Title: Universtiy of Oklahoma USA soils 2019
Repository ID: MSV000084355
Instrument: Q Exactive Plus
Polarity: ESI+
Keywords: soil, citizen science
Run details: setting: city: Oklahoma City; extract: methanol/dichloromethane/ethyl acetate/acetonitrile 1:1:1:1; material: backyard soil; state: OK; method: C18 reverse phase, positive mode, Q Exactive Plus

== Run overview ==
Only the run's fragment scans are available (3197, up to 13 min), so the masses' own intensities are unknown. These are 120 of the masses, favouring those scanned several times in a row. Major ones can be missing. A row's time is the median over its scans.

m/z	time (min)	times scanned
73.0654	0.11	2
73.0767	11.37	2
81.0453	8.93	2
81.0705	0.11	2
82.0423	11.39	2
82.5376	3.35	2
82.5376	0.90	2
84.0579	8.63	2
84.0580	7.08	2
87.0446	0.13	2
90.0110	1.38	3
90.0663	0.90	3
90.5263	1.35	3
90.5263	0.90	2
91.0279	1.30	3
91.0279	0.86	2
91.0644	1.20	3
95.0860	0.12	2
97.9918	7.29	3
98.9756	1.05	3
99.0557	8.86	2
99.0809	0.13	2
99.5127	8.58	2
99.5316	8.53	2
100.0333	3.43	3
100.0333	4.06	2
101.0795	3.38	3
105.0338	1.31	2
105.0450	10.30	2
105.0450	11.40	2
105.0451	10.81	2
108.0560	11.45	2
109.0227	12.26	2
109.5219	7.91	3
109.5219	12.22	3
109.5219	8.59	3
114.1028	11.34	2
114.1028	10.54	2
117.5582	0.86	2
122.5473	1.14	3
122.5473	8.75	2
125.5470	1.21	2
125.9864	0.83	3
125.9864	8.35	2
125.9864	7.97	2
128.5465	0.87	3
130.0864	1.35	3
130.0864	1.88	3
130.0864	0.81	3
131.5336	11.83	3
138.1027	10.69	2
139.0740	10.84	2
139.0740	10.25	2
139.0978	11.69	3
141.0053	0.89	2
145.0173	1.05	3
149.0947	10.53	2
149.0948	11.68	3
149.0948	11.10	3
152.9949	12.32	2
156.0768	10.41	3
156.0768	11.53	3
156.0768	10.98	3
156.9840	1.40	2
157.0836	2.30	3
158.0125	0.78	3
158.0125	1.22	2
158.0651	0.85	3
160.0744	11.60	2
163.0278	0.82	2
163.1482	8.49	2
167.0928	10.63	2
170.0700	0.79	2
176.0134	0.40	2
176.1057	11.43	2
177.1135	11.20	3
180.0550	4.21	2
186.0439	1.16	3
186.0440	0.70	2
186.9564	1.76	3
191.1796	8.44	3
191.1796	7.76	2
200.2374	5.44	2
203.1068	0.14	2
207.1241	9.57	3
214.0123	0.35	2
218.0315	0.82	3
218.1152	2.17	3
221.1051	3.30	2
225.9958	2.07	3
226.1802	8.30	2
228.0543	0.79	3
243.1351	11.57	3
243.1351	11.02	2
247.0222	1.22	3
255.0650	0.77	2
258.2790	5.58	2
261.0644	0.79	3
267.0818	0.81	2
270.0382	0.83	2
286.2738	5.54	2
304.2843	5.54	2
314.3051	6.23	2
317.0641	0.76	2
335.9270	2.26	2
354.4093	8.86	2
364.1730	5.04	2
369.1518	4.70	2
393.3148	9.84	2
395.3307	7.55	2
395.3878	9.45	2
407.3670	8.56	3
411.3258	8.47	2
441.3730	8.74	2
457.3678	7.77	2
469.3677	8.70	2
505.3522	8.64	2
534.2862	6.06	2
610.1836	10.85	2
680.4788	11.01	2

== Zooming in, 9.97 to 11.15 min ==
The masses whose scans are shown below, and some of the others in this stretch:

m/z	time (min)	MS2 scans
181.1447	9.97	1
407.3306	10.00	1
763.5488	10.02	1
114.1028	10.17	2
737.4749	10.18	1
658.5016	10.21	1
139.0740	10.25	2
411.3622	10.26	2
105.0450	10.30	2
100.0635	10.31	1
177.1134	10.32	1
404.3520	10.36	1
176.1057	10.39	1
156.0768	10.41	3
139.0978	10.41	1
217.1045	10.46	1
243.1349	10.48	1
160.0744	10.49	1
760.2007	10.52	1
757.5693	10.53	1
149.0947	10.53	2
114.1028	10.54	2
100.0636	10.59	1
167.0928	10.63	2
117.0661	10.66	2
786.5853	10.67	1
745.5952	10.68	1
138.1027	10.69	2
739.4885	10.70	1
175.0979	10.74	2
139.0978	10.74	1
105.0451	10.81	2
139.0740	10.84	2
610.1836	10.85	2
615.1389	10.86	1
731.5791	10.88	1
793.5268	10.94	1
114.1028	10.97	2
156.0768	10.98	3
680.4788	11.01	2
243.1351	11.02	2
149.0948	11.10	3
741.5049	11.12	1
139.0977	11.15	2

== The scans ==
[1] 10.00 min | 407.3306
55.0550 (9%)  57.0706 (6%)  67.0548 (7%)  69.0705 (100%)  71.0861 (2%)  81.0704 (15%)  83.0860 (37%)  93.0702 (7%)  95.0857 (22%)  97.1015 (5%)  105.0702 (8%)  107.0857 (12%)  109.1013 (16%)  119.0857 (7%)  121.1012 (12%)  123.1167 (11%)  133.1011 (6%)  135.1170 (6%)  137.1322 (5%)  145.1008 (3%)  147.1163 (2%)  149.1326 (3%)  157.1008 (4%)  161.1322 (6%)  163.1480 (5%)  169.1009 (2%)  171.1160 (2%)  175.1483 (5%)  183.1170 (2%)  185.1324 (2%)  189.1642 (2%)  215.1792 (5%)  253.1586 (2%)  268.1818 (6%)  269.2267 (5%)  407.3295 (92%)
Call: Best ion formula, uncertain: C29H43O+. Likely class: Steroids and steroid derivatives. This scan alone may not settle the call.
Annotated peaks:
- 55.0550: C4H7+
- 57.0706: C4H9+
- 67.0548: C5H7+
- 69.0705: C5H9+
- 81.0704: C6H9+
- 83.0860: C6H11+
- 93.0702: C7H9+
- 95.0857: C7H11+
- 97.1015: C7H13+
- 105.0702: C8H9+
- 107.0857: C8H11+
- 109.1013: C8H13+
- 119.0857: C9H11+
- 121.1012: C9H13+
- 123.1167: C9H15+
- 133.1011: C10H13+
- 135.1170: C10H15+
- 137.1322: C10H17+
- 157.1008: C12H13+
- 161.1322: C12H17+
- 163.1480: C12H19+
- 175.1483: C13H19+
- 215.1792: C16H23+
- 269.2267: C20H29+
- 407.3295: C29H43O+ (precursor)
Ranked candidates for C29H42O [M+H]+:
- CCC(C=CC(C)C1CCC2C3C=CC4=CC(=O)C=CC4(C)C3CCC12C)C(C)C 0.15
- other 0.85

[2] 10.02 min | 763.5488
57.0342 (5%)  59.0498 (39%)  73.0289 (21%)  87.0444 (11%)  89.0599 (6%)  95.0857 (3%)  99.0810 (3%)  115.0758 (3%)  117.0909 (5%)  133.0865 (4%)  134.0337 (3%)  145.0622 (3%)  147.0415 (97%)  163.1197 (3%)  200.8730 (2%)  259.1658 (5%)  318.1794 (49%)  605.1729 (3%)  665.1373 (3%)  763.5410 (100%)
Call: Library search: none. No confident formula. By mass alone: 117.0909 C6H13O2+, 89.0599 C4H9O2+, 87.0444 C4H7O2+, 73.0289 C3H5O2+, 59.0498 C3H7O+.

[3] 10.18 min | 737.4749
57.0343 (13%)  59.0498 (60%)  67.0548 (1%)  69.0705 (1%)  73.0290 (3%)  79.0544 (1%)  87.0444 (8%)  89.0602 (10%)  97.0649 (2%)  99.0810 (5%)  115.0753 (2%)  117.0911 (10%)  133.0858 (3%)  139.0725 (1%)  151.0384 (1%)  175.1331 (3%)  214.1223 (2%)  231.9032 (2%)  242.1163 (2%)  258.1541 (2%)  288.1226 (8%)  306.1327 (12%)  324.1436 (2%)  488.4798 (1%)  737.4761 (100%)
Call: Ion C46H66NaO6+, likely [M+Na]+ of C46H66O6; structure open. Another ion of the same compound would help confirm this.
Annotated peaks:
- 57.0343: C3H5O+
- 59.0498: C3H7O+
- 73.0290: C3H5O2+
- 87.0444: C4H7O2+
- 99.0810: C6H11O+
- 117.0911: C6H13O2+
- 175.1331: C9H19O3+
- 737.4761: C46H66NaO6+ (precursor)

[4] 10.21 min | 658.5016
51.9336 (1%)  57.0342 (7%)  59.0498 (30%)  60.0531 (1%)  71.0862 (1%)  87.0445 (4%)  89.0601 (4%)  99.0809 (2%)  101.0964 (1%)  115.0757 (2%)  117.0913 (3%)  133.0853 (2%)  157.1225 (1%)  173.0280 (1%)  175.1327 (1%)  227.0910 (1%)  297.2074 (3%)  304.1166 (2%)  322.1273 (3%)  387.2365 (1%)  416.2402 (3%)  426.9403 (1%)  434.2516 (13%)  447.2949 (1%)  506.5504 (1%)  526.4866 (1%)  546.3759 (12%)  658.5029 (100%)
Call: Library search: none. No confident formula. By mass alone: 117.0913 C6H13O2+, 115.0757 C6H11O2+, 99.0809 C6H11O+, 89.0601 C4H9O2+, 87.0445 C4H7O2+, 59.0498 C3H7O+.

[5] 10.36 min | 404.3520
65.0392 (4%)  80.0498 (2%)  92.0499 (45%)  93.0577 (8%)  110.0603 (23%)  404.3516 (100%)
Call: [M+H]+ of C26H45NO2; a weak lead is pyridin-3-ylmethyl icosanoate, CCCCCCCCCCCCCCCCCCCC(=O)OCc1cccnc1 or something close to it. Likely class: Pyridines and derivatives.
Annotated peaks:
- 65.0392: C5H5+
- 92.0499: C6H6N+
- 93.0577: C6H7N+•
- 110.0603: C6H8NO+
- 404.3516: C26H46NO2+ (precursor)
Ranked candidates for C26H45NO2 [M+H]+:
- pyridin-3-ylmethyl icosanoate, CCCCCCCCCCCCCCCCCCCC(=O)OCc1cccnc1 0.28
- other 0.72

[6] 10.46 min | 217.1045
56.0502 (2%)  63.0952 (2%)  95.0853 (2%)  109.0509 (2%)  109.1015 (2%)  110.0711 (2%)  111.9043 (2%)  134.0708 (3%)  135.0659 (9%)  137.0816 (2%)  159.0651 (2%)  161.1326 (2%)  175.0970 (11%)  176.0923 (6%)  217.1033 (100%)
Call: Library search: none. No confident formula. By mass alone: 134.0708 C7H8N3+, 110.0711 C5H8N3+, 109.0509 C4H5N4+. Often a marker: 110.0711 (histidine immonium); isomers are possible.

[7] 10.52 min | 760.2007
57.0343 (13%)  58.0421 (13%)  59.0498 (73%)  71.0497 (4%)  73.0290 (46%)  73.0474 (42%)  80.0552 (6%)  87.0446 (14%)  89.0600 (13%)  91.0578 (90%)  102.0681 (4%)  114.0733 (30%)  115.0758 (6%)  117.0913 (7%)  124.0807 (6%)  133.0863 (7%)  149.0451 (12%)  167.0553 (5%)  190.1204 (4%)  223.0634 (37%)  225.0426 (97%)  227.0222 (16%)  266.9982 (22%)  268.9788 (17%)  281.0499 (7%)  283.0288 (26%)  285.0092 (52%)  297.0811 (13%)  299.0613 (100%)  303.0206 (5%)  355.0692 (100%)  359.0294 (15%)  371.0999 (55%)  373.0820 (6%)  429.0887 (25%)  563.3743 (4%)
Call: Reads as siloxane background ion.

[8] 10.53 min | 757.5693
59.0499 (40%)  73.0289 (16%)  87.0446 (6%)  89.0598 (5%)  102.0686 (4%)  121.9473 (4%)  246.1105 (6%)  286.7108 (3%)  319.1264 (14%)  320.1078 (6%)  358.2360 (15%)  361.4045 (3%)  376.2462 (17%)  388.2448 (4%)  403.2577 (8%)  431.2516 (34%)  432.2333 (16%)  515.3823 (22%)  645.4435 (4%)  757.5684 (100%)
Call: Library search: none. No confident formula. By mass alone: 89.0598 C4H9O2+, 87.0446 C4H7O2+, 73.0289 C3H5O2+.

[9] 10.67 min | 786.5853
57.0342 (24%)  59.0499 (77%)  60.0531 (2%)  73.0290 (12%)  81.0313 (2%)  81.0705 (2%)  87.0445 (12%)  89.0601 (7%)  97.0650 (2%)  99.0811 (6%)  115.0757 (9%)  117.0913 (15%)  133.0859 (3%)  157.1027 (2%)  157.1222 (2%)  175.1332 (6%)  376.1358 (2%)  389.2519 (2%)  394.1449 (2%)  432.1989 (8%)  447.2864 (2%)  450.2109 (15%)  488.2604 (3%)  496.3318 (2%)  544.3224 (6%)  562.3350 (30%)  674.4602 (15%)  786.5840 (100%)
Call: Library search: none. No confident formula. By mass alone: 117.0913 C6H13O2+, 115.0757 C6H11O2+, 99.0811 C6H11O+, 89.0601 C4H9O2+, 87.0445 C4H7O2+, 73.0290 C3H5O2+, 59.0499 C3H7O+, 57.0342 C3H5O+.

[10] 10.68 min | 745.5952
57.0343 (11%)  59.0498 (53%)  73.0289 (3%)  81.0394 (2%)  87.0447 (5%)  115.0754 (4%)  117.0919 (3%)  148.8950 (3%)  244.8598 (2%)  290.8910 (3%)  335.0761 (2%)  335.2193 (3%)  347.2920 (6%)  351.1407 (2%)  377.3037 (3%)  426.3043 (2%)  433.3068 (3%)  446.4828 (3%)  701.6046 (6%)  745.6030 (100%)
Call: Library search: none. Ranked ion formulas (unconfirmed): C41H81N2O9+, score 0.11. Losses from the precursor: CO2 to 701.6046. By mass alone: 115.0754 C6H11O2+, 87.0447 C4H7O2+, 73.0289 C3H5O2+, 59.0498 C3H7O+.

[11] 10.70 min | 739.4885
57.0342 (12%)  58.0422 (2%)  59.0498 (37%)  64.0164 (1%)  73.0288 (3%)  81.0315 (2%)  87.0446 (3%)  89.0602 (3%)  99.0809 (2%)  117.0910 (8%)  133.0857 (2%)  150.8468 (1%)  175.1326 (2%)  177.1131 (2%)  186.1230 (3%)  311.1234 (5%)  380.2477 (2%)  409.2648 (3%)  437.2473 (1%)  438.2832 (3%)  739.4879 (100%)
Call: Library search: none. No confident formula. By mass alone: 117.0910 C6H13O2+, 89.0602 C4H9O2+, 87.0446 C4H7O2+, 73.0288 C3H5O2+, 59.0498 C3H7O+.

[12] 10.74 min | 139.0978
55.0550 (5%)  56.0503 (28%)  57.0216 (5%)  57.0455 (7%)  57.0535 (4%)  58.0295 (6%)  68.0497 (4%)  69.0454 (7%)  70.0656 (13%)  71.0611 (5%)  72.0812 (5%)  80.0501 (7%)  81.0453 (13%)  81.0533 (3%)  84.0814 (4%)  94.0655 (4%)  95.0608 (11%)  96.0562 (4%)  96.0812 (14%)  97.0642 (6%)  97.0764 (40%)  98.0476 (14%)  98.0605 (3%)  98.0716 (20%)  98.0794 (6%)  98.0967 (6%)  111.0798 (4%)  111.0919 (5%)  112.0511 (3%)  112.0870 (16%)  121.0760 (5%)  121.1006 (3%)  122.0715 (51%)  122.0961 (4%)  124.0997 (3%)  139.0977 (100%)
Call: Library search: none. No confident formula. Losses from the precursor: NH3 to 122.0715, HCN to 112.0870. By mass alone: 122.0961 C8H12N+, 122.0715 C6H8N3+, 112.0870 C5H10N3+, 111.0919 C6H11N2+, 98.0967 C6H12N+, 98.0716 C4H8N3+, 98.0605 C5H8NO+, 97.0764 C5H9N2+, 96.0812 C6H10N+, 95.0608 C5H7N2+, 94.0655 C6H8N+, 84.0814 C5H10N+, 81.0453 C4H5N2+, 80.0501 C5H6N+, 72.0812 C4H10N+, 70.0656 C4H8N+, 69.0454 C3H5N2+, 68.0497 C4H6N+. Often a marker: 70.0656 (proline immonium); isomers are possible.

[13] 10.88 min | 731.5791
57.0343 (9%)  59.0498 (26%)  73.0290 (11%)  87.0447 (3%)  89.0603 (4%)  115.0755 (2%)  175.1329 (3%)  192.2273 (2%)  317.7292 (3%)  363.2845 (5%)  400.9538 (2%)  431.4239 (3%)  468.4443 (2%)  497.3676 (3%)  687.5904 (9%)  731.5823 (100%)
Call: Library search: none. Ranked ion formulas (unconfirmed): C40H79N2O9+, score 0.26. Losses from the precursor: CO2 to 687.5904. By mass alone: 115.0755 C6H11O2+, 89.0603 C4H9O2+, 87.0447 C4H7O2+, 73.0290 C3H5O2+, 59.0498 C3H7O+. Often a marker: 89.0603 (polyethylene glycol unit); isomers are possible.

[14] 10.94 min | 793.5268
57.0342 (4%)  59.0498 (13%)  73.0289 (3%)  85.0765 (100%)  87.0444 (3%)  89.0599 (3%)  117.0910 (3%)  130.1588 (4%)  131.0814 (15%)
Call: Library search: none. No confident formula. By mass alone: 131.0814 C5H11N2O2+, 85.0765 C4H9N2+, 59.0498 C3H7O+.

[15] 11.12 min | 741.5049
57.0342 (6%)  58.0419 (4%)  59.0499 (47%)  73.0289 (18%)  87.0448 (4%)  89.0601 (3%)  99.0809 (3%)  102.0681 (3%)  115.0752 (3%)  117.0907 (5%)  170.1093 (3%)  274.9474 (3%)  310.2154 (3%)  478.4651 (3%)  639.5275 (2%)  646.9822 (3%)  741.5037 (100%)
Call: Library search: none. Ranked ion formulas (unconfirmed): C43H69N2O8+, score 0.22. By mass alone: 115.0752 C6H11O2+, 99.0809 C6H11O+, 89.0601 C4H9O2+, 87.0448 C4H7O2+, 73.0289 C3H5O2+, 59.0499 C3H7O+, 57.0342 C3H5O+.

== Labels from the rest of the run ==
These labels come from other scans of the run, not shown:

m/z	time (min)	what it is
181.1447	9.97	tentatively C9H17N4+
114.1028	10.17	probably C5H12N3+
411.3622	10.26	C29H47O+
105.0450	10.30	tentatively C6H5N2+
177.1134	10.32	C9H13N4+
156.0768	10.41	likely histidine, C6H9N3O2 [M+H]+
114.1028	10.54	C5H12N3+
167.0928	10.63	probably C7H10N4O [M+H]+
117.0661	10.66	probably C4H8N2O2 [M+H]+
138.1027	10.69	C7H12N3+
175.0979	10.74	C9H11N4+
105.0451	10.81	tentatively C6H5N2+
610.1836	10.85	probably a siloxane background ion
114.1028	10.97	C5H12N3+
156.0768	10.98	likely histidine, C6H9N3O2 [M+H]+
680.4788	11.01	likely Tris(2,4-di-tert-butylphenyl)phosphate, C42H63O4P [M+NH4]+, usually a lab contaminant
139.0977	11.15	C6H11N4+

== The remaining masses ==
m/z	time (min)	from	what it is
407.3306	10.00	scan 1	tentatively C29H43O+
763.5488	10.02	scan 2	no label
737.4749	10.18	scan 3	probably C46H66O6 [M+Na]+
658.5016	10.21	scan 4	no label
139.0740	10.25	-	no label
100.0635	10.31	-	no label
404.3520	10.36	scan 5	tentatively pyridin-3-ylmethyl icosanoate or an isomer, C26H45NO2 [M+H]+
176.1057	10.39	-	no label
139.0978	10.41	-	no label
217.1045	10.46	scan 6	no label
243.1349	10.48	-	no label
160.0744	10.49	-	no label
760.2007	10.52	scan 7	probably a siloxane background ion
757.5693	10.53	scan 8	no label
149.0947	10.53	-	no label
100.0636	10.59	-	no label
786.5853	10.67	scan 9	no label
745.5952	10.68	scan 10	no label
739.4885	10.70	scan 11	no label
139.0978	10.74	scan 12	no label
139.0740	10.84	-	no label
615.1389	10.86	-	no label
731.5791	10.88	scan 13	no label
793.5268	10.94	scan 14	no label
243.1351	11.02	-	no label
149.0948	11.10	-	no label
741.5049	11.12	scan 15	no label